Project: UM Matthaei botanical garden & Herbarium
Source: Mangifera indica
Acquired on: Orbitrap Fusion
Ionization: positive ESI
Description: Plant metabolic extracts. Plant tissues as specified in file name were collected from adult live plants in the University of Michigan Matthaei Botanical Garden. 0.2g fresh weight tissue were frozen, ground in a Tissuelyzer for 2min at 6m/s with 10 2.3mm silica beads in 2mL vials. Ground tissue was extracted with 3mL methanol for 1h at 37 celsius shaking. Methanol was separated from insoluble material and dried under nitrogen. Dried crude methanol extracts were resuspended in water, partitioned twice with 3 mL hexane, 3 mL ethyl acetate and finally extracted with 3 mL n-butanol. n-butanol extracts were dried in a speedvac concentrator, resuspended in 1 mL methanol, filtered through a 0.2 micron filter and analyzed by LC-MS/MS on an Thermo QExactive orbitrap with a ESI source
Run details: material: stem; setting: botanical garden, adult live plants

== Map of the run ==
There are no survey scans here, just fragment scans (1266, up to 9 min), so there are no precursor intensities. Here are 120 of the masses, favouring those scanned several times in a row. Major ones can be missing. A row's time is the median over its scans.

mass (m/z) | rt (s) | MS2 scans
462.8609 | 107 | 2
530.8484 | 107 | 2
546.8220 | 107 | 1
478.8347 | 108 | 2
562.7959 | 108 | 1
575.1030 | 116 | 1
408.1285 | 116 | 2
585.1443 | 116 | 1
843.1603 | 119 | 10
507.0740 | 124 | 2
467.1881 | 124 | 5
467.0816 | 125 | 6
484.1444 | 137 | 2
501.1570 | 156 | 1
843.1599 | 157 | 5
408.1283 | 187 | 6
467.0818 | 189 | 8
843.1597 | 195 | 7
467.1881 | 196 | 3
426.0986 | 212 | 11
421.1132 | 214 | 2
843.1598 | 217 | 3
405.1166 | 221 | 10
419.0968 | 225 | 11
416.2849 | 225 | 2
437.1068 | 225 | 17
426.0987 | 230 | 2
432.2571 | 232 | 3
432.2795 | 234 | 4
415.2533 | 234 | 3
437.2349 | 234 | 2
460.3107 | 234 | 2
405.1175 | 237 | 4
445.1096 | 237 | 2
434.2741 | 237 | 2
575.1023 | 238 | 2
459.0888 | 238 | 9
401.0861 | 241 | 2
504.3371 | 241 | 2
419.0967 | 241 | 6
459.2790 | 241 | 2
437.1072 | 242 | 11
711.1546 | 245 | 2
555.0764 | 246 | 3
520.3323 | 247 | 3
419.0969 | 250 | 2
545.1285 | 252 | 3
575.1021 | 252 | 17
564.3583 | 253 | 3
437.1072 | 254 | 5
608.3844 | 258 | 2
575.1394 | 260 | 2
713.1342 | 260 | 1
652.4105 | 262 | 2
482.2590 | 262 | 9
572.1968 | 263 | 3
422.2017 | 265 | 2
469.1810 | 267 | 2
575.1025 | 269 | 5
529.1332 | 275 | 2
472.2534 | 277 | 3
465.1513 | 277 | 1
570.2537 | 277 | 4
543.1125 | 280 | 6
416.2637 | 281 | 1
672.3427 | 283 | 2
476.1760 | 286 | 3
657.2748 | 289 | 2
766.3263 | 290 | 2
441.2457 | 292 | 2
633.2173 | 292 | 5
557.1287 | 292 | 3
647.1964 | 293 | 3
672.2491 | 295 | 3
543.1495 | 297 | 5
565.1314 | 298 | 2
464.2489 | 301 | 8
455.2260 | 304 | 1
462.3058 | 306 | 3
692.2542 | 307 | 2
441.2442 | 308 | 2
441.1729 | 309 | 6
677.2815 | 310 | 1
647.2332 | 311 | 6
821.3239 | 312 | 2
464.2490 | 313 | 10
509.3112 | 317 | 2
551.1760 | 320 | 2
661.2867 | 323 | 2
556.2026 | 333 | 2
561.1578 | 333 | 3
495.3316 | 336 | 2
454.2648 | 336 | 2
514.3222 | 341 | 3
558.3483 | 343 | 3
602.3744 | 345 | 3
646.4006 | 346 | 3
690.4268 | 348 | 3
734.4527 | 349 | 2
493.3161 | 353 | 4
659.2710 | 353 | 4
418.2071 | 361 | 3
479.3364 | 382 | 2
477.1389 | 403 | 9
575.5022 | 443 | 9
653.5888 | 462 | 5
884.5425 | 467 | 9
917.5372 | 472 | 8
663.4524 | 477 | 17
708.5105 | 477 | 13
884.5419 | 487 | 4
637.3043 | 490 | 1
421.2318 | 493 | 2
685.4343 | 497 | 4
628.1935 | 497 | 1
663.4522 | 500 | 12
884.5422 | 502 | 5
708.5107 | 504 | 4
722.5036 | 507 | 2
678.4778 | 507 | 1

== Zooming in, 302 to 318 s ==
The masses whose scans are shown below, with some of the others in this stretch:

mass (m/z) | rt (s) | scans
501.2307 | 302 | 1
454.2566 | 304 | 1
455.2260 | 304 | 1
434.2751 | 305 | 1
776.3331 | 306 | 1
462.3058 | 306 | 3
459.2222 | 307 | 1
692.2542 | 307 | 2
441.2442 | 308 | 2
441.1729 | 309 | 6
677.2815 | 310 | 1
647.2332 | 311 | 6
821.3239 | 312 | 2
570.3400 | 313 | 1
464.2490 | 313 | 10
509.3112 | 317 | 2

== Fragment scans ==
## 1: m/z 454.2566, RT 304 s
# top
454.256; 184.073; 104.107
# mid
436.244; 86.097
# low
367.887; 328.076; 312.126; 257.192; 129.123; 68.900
Likely formula C20H40NO8P ([M+H]+, ion C20H41NO8P+). (p = 0.94). Likely class: Glycerophospholipids.
Annotated peaks: 454.256: precursor; 184.073: C5H15NO4P+; 104.107: C5H14NO+; 86.097: C5H12N+

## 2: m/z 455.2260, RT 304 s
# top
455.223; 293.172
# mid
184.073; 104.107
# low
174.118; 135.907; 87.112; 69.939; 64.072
Best ion formula, uncertain: C21H36NaO9+. This scan alone may not settle the call. (p = 0.77).
Annotated peaks: 455.223: precursor; 293.172: C15H26NaO4+

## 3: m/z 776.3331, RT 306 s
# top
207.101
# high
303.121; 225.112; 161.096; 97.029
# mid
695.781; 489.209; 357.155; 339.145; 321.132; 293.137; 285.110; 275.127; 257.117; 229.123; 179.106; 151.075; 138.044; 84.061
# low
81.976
Best ion formula, uncertain: C35H54NO18+. (p = 0.74).
Annotated peaks: 357.155: C17H25O8+; 321.132: C17H21O6+; 293.137: C16H21O5+; 275.127: C16H19O4+; 257.117: C16H17O3+; 229.123: C15H17O2+; 225.112: C12H17O4+; 207.101: C12H15O3+; 179.106: C11H15O2+; 161.096: C11H13O+; 151.075: C9H11O2+; 97.029: C5H5O2+

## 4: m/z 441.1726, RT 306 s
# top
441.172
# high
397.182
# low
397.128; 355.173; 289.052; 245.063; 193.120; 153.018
Likely formula C19H30O10 ([M+Na]+, ion C19H30NaO10+). (p = 0.99).
Annotated peaks: 441.172: precursor; 397.182: C18H30NaO8+; 355.173: C16H28NaO7+; 289.052: C9H14NaO9+; 193.120: C10H18NaO2+; 153.018: C7H5O4+

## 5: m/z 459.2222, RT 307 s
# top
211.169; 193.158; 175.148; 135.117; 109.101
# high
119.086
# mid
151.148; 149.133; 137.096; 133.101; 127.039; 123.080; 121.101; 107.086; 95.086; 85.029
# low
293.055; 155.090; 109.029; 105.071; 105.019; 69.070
Tentatively CC1=CC(=O)CC(C)(C)C1CCC(C)OC1OC(COC(=O)CC(=O)O)C(O)C(O)C1O or a related isomer (C22H34O10, [M+H]+). (p = 0.70). Likely class: Fatty Acyls.
Annotated peaks: 211.169: C13H23O2+; 193.158: C13H21O+; 175.148: C13H19+; 151.148: C11H19+; 149.133: C11H17+; 137.096: C9H13O+; 135.117: C10H15+; 133.101: C10H13+; 127.039: C6H7O3+; 123.080: C8H11O+; 121.101: C9H13+; 119.086: C9H11+; 109.101: C8H13+; 109.029: C6H5O2+; 107.086: C8H11+; 95.086: C7H11+; 85.029: C4H5O2+

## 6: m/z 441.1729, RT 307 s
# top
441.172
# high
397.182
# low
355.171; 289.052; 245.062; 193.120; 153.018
Likely formula C19H30O10 ([M+Na]+, ion C19H30NaO10+). (p = 0.99).
Annotated peaks: 441.172: precursor; 397.182: C18H30NaO8+; 289.052: C9H14NaO9+

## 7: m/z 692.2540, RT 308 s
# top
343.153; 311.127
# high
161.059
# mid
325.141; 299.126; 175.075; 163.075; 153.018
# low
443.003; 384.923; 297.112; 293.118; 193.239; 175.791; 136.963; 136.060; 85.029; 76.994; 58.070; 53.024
Best ion formula, uncertain: C33H42NO15+. (p = 0.51).
Annotated peaks: 343.153: C20H23O5+; 311.127: C19H19O4+; 175.075: C11H11O2+; 163.075: C10H11O2+; 161.059: C10H9O2+; 153.018: C7H5O4+

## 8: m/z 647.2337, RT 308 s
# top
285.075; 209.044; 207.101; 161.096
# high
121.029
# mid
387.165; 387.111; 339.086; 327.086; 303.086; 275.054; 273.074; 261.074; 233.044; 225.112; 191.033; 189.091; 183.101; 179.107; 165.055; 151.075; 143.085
Likely formula C32H38O14 ([M+H]+, ion C32H39O14+). (p = 0.91).
Annotated peaks: 387.165: C18H27O9+; 339.086: C19H15O6+; 327.086: C18H15O6+; 303.086: C16H15O6+; 285.075: C16H13O5+; 275.054: C14H11O6+; 233.044: C12H9O5+; 225.112: C12H17O4+; 209.044: C10H9O5+; 207.101: C12H15O3+; 191.033: C10H7O4+; 189.091: C12H13O2+; 183.101: C10H15O3+; 179.107: C11H15O2+; 165.055: C9H9O3+; 161.096: C11H13O+; 151.075: C9H11O2+; 143.085: C11H11+; 121.029: C7H5O2+

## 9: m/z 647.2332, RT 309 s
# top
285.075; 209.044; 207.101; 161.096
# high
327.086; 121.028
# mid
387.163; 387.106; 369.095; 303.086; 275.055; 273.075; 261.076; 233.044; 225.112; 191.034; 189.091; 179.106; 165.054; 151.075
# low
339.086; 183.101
Likely formula C32H38O14 ([M+H]+, ion C32H39O14+). (p = 0.90).
Annotated peaks: 339.086: C19H15O6+; 327.086: C18H15O6+; 303.086: C16H15O6+; 285.075: C16H13O5+; 275.055: C14H11O6+; 273.075: C15H13O5+; 261.076: C14H13O5+; 233.044: C12H9O5+; 225.112: C12H17O4+; 209.044: C10H9O5+; 207.101: C12H15O3+; 191.034: C10H7O4+; 189.091: C12H13O2+; 183.101: C10H15O3+; 179.106: C11H15O2+; 165.054: C9H9O3+; 161.096: C11H13O+; 151.075: C9H11O2+; 121.028: C7H5O2+

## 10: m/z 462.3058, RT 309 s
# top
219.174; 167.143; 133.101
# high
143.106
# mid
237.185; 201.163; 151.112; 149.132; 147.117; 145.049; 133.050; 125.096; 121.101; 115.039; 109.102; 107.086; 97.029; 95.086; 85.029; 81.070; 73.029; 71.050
Likely formula C23H40O8 ([M+NH4]+, ion C23H44NO8+). (p = 0.80).
Annotated peaks: 237.185: C15H25O2+; 219.174: C15H23O+; 201.163: C15H21+; 167.143: C11H19O+; 151.112: C10H15O+; 149.132: C11H17+; 147.117: C11H15+; 145.049: C6H9O4+; 143.106: C8H15O2+; 133.101: C10H13+; 133.050: C5H9O4+; 125.096: C8H13O+; 121.101: C9H13+; 115.039: C5H7O3+; 109.102: C8H13+; 107.086: C8H11+; 97.029: C5H5O2+; 95.086: C7H11+; 85.029: C4H5O2+; 81.070: C6H9+; 73.029: C3H5O2+; 71.050: C4H7O+

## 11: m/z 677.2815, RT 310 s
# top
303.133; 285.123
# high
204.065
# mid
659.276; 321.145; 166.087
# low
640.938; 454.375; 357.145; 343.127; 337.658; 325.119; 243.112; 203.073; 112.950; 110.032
Likely formula C35H40N4O10 ([M+H]+, ion C35H41N4O10+). (p = 0.81). Likely class: Tetrapyrroles and derivatives. This scan alone may not settle the call.
Annotated peaks: 357.145: C19H21N2O5+; 321.145: C16H21N2O5+; 303.133: C16H19N2O4+; 285.123: C16H17N2O3+; 204.065: C11H10NO3+; 166.087: C9H12NO2+

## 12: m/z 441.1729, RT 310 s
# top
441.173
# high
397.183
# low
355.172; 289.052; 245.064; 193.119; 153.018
Likely formula C19H30O10 ([M+Na]+, ion C19H30NaO10+). (p = 0.99).
Annotated peaks: 441.173: precursor; 397.183: C18H30NaO8+; 355.172: C16H28NaO7+; 289.052: C9H14NaO9+; 153.018: C7H5O4+

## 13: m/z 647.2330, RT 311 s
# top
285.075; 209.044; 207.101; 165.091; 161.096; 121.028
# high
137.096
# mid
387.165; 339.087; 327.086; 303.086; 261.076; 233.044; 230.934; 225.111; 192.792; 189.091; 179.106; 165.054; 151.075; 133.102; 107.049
Likely formula C32H38O14 ([M+H]+, ion C32H39O14+). (p = 0.92).
Annotated peaks: 387.165: C18H27O9+; 339.087: C19H15O6+; 327.086: C18H15O6+; 303.086: C16H15O6+; 285.075: C16H13O5+; 261.076: C14H13O5+; 233.044: C12H9O5+; 209.044: C10H9O5+; 207.101: C12H15O3+; 189.091: C12H13O2+; 179.106: C11H15O2+; 165.091: C10H13O2+; 165.054: C9H9O3+; 161.096: C11H13O+; 151.075: C9H11O2+; 137.096: C9H13O+; 133.102: C10H13+; 121.028: C7H5O2+; 107.049: C7H7O+

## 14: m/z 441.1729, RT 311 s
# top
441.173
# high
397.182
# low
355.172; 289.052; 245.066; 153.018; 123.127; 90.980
Likely formula C19H30O10 ([M+Na]+, ion C19H30NaO10+). (p = 0.99).
Annotated peaks: 441.173: precursor; 397.182: C18H30NaO8+; 355.172: C16H28NaO7+; 289.052: C9H14NaO9+; 153.018: C7H5O4+

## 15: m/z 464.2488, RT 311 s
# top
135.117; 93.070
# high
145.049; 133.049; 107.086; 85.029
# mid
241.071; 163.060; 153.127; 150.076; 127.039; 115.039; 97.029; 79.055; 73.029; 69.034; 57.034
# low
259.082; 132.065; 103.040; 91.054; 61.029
[M+NH4]+ of C21H34O10: CC1(C)C2CC=C(COC3OC(COC4OCC(O)(CO)C4O)C(O)C(O)C3O)C1C2, or an isomer much like it. (p = 0.95). Likely class: Prenol lipids.
Annotated peaks: 259.082: C11H15O7+; 241.071: C11H13O6+; 163.060: C6H11O5+; 153.127: C10H17O+; 150.076: C5H12NO4+; 145.049: C6H9O4+; 135.117: C10H15+; 133.049: C5H9O4+; 127.039: C6H7O3+; 115.039: C5H7O3+; 107.086: C8H11+; 97.029: C5H5O2+; 93.070: C7H9+; 85.029: C4H5O2+; 79.055: C6H7+; 73.029: C3H5O2+; 69.034: C4H5O+; 61.029: C2H5O2+; 57.034: C3H5O+
Structure candidates for C21H34O10 [M+NH4]+, most likely first: CC1(C)C2CC=C(COC3OC(COC4OC(CO)C(O)C4O)C(O)C(O)C3O)C1C2, p=0.09; CC1(C)C2CC=C(COC3OC(COC4OCC(O)(CO)C4O)C(O)C(O)C3O)C1C2, p=0.09; CC1(C)C2C=C(COC3OC(COC4OCC(O)(CO)C4O)C(O)C(O)C3O)CC1C2, p=0.08; CC1(C)C2CC=C(COC3OC(COC4OCC(O)C(O)C4O)C(O)C(O)C3O)C1C2, p=0.05; something else, p=0.69

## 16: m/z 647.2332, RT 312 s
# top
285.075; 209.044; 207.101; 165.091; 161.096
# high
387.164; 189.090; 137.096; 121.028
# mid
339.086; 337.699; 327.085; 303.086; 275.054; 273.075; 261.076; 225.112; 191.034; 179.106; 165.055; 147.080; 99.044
Likely formula C32H38O14 ([M+H]+, ion C32H39O14+). (p = 0.92).
Annotated peaks: 387.164: C18H27O9+; 339.086: C19H15O6+; 327.085: C18H15O6+; 303.086: C16H15O6+; 285.075: C16H13O5+; 275.054: C14H11O6+; 273.075: C15H13O5+; 261.076: C14H13O5+; 225.112: C12H17O4+; 209.044: C10H9O5+; 207.101: C12H15O3+; 191.034: C10H7O4+; 189.090: C12H13O2+; 179.106: C11H15O2+; 165.091: C10H13O2+; 165.055: C9H9O3+; 161.096: C11H13O+; 147.080: C10H11O+; 137.096: C9H13O+; 121.028: C7H5O2+; 99.044: C5H7O2+

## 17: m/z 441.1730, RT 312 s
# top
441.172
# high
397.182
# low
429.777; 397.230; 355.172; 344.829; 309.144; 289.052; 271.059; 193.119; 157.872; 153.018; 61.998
Likely formula C19H30O10 ([M+Na]+, ion C19H30NaO10+). (p = 0.95).
Annotated peaks: 441.172: precursor; 397.182: C18H30NaO8+; 355.172: C16H28NaO7+; 193.119: C10H18NaO2+; 153.018: C7H5O4+

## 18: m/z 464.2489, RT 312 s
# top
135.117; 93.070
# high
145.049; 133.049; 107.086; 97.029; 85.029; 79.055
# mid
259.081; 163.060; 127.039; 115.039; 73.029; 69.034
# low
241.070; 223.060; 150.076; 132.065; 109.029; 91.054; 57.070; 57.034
[M+NH4]+ of C21H34O10: CC1(C)C2CC=C(COC3OC(COC4OCC(O)(CO)C4O)C(O)C(O)C3O)C1C2, or an isomer much like it. (p = 0.95). Likely class: Prenol lipids.
Annotated peaks: 259.081: C11H15O7+; 241.070: C11H13O6+; 163.060: C6H11O5+; 145.049: C6H9O4+; 135.117: C10H15+; 133.049: C5H9O4+; 127.039: C6H7O3+; 115.039: C5H7O3+; 107.086: C8H11+; 97.029: C5H5O2+; 93.070: C7H9+; 85.029: C4H5O2+; 79.055: C6H7+; 73.029: C3H5O2+; 69.034: C4H5O+; 57.070: C4H9+; 57.034: C3H5O+
Structure candidates for C21H34O10 [M+NH4]+, most likely first: CC1(C)C2CC=C(COC3OC(COC4OC(CO)C(O)C4O)C(O)C(O)C3O)C1C2, p=0.09; CC1(C)C2CC=C(COC3OC(COC4OCC(O)(CO)C4O)C(O)C(O)C3O)C1C2, p=0.09; CC1(C)C2C=C(COC3OC(COC4OCC(O)(CO)C4O)C(O)C(O)C3O)CC1C2, p=0.08; CC1(C)C2CC=C(COC3OC(COC4OCC(O)C(O)C4O)C(O)C(O)C3O)C1C2, p=0.05; something else, p=0.69

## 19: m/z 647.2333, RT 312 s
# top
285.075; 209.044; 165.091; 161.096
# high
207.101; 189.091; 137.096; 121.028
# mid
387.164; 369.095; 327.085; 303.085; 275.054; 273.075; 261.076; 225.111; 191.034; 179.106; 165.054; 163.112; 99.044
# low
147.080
Likely formula C32H38O14 ([M+H]+, ion C32H39O14+). (p = 0.92).
Annotated peaks: 387.164: C18H27O9+; 327.085: C18H15O6+; 285.075: C16H13O5+; 275.054: C14H11O6+; 261.076: C14H13O5+; 225.111: C12H17O4+; 209.044: C10H9O5+; 207.101: C12H15O3+; 191.034: C10H7O4+; 189.091: C12H13O2+; 179.106: C11H15O2+; 165.091: C10H13O2+; 165.054: C9H9O3+; 163.112: C11H15O+; 161.096: C11H13O+; 147.080: C10H11O+; 137.096: C9H13O+; 121.028: C7H5O2+; 99.044: C5H7O2+

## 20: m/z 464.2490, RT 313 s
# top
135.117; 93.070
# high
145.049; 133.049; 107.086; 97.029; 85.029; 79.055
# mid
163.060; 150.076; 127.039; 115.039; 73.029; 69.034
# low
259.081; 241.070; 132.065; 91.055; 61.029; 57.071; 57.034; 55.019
C21H34O10, [M+NH4]+: CC1(C)C2CC=C(COC3OC(COC4OCC(O)(CO)C4O)C(O)C(O)C3O)C1C2 or an isomer (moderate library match). Ambiguous: [(1S,5R)-6,6-Dimethylbicyclo[3.1.1]hept-2-en-2-yl]methyl 6-O-alpha-L-arabinopyranosyl-beta-D-glucopyranoside (CC1(C)C2CC=C(COC3OC(COC4OCC(O)C(O)C4O)C(O)C(O)C3O)C1C2) fits too. Belongs to Lipids and lipid-like molecules / Prenol lipids.
Annotated peaks: 163.060: C6H11O5+; 150.076: C5H12NO4+; 145.049: C6H9O4+; 135.117: C10H15+; 133.049: C5H9O4+; 127.039: C6H7O3+; 115.039: C5H7O3+; 107.086: C8H11+; 97.029: C5H5O2+; 93.070: C7H9+; 91.055: C7H7+; 85.029: C4H5O2+; 79.055: C6H7+; 73.029: C3H5O2+; 69.034: C4H5O+; 61.029: C2H5O2+; 57.071: C4H9+; 57.034: C3H5O+

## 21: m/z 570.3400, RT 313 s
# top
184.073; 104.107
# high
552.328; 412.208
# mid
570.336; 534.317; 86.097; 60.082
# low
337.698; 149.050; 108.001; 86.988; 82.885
Tentatively the lipid LPC 18:1;O3 (C26H52NO10P, [M+H]+). (p = 0.94).
Annotated peaks: 570.336: precursor; 552.328: C26H51NO9P+; 534.317: C26H49NO8P+; 412.208: C17H35NO8P+; 184.073: C5H15NO4P+; 104.107: C5H14NO+; 86.097: C5H12N+; 60.082: C3H10N+

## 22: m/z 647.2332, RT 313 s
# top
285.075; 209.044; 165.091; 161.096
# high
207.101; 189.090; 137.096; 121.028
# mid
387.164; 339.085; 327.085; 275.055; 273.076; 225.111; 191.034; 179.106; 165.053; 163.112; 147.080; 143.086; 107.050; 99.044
Likely formula C32H38O14 ([M+H]+, ion C32H39O14+). (p = 0.92).
Annotated peaks: 387.164: C18H27O9+; 339.085: C19H15O6+; 327.085: C18H15O6+; 285.075: C16H13O5+; 275.055: C14H11O6+; 273.076: C15H13O5+; 225.111: C12H17O4+; 209.044: C10H9O5+; 207.101: C12H15O3+; 191.034: C10H7O4+; 189.090: C12H13O2+; 179.106: C11H15O2+; 165.091: C10H13O2+; 163.112: C11H15O+; 161.096: C11H13O+; 147.080: C10H11O+; 143.086: C11H11+; 137.096: C9H13O+; 121.028: C7H5O2+; 107.050: C7H7O+; 99.044: C5H7O2+

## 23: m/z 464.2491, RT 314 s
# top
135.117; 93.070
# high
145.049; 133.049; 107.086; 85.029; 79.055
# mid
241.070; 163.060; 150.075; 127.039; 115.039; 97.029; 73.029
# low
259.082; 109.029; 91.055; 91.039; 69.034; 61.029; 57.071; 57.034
[M+NH4]+ of C21H34O10: CC1(C)C2CC=C(COC3OC(COC4OCC(O)(CO)C4O)C(O)C(O)C3O)C1C2, or an isomer much like it. (p = 0.95). Likely class: Prenol lipids.
Annotated peaks: 241.070: C11H13O6+; 163.060: C6H11O5+; 150.075: C5H12NO4+; 145.049: C6H9O4+; 135.117: C10H15+; 133.049: C5H9O4+; 127.039: C6H7O3+; 115.039: C5H7O3+; 107.086: C8H11+; 97.029: C5H5O2+; 93.070: C7H9+; 85.029: C4H5O2+; 79.055: C6H7+; 73.029: C3H5O2+; 69.034: C4H5O+; 57.034: C3H5O+
Structure candidates for C21H34O10 [M+NH4]+, most likely first: CC1(C)C2CC=C(COC3OC(COC4OC(CO)C(O)C4O)C(O)C(O)C3O)C1C2, p=0.09; CC1(C)C2CC=C(COC3OC(COC4OCC(O)(CO)C4O)C(O)C(O)C3O)C1C2, p=0.09; CC1(C)C2C=C(COC3OC(COC4OCC(O)(CO)C4O)C(O)C(O)C3O)CC1C2, p=0.08; CC1(C)C2CC=C(COC3OC(COC4OCC(O)C(O)C4O)C(O)C(O)C3O)C1C2, p=0.05; something else, p=0.69

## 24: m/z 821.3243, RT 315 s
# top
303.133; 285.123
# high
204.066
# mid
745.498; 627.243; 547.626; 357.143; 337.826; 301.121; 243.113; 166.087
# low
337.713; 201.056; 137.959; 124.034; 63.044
Likely formula C41H48N4O14 ([M+H]+, ion C41H49N4O14+). (p = 0.96). Likely class: Tetrapyrroles and derivatives.
Annotated peaks: 357.143: C19H21N2O5+; 303.133: C16H19N2O4+; 285.123: C16H17N2O3+; 243.113: C14H15N2O2+; 204.066: C11H10NO3+; 166.087: C9H12NO2+
Structure candidates, most likely first: COC(=O)C1C(=O)c2c([nH]c(Cc3[nH]c(C=O)c(C)c3CCOC3OC(CO)C(O)C(O)C3O)c2C)C1c1[nH]c(C=C2NC(=O)C(C3CO3)=C2C)c(C)c1CCC(=O)O as [M+H]+ (in silico), p=0.10; Ep-PxB-2, COC(=O)C1C(=O)c2c([nH]c(Cc3[nH]c(C=O)c(C)c3CCOC3OC(CO)C(O)C(O)C3O)c2C)C1c1[nH]c(C=C2NC(=O)C(C(O)CO)=C2C)c(C)c1CCC(=O)O as [M+H-H2O]+, p=0.04; COC(=O)C1C(=O)c2c([nH]c(Cc3[nH]c(C=O)c(C)c3CCOC3OC(CO)C=C(O)C3O)c2C)C1c1[nH]c(C=C2NC(=O)C(C(O)CO)=C2C)c(C)c1CCC(=O)O as [M+H]+ (in silico), p=0.03; something else, p=0.83

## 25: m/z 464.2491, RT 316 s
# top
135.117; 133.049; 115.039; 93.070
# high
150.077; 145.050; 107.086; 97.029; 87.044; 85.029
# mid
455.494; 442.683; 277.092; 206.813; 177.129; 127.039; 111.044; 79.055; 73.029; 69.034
The ion is C21H38NO10+. (p = 1.00). Likely class: Prenol lipids.
Annotated peaks: 277.092: C11H17O8+; 150.077: C5H12NO4+; 145.050: C6H9O4+; 135.117: C10H15+; 133.049: C5H9O4+; 127.039: C6H7O3+; 115.039: C5H7O3+; 111.044: C6H7O2+; 107.086: C8H11+; 97.029: C5H5O2+; 93.070: C7H9+; 87.044: C4H7O2+; 85.029: C4H5O2+; 79.055: C6H7+; 73.029: C3H5O2+; 69.034: C4H5O+

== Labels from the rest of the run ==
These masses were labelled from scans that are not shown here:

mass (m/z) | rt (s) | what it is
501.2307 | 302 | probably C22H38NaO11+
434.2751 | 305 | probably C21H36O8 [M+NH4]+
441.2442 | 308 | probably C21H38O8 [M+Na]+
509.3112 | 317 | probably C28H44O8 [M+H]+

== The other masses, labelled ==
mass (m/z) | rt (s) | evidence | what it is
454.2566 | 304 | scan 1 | probably C20H40NO8P [M+H]+
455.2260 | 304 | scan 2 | tentatively C21H36NaO9+
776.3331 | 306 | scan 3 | tentatively C35H54NO18+
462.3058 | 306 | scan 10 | probably C23H40O8 [M+NH4]+
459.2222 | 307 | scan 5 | tentatively CC1=CC(=O)CC(C)(C)C1CCC(C)OC1OC(COC(=O)CC(=O)O)C(O)C(O)C1O or an isomer, C22H34O10 [M+H]+
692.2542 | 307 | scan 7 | tentatively C33H42NO15+
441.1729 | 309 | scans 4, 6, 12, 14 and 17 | probably C19H30O10 [M+Na]+
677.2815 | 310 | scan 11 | probably C35H40N4O10 [M+H]+
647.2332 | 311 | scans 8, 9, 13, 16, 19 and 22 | probably C32H38O14 [M+H]+
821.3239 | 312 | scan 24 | probably C41H48N4O14 [M+H]+
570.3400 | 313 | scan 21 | tentatively LPC 18:1;O3, C26H52NO10P [M+H]+
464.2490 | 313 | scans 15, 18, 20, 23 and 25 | CC1(C)C2CC=C(COC3OC(COC4OCC(O)(CO)C4O)C(O)C(O)C3O)C1C2 or an isomer, C21H34O10 [M+NH4]+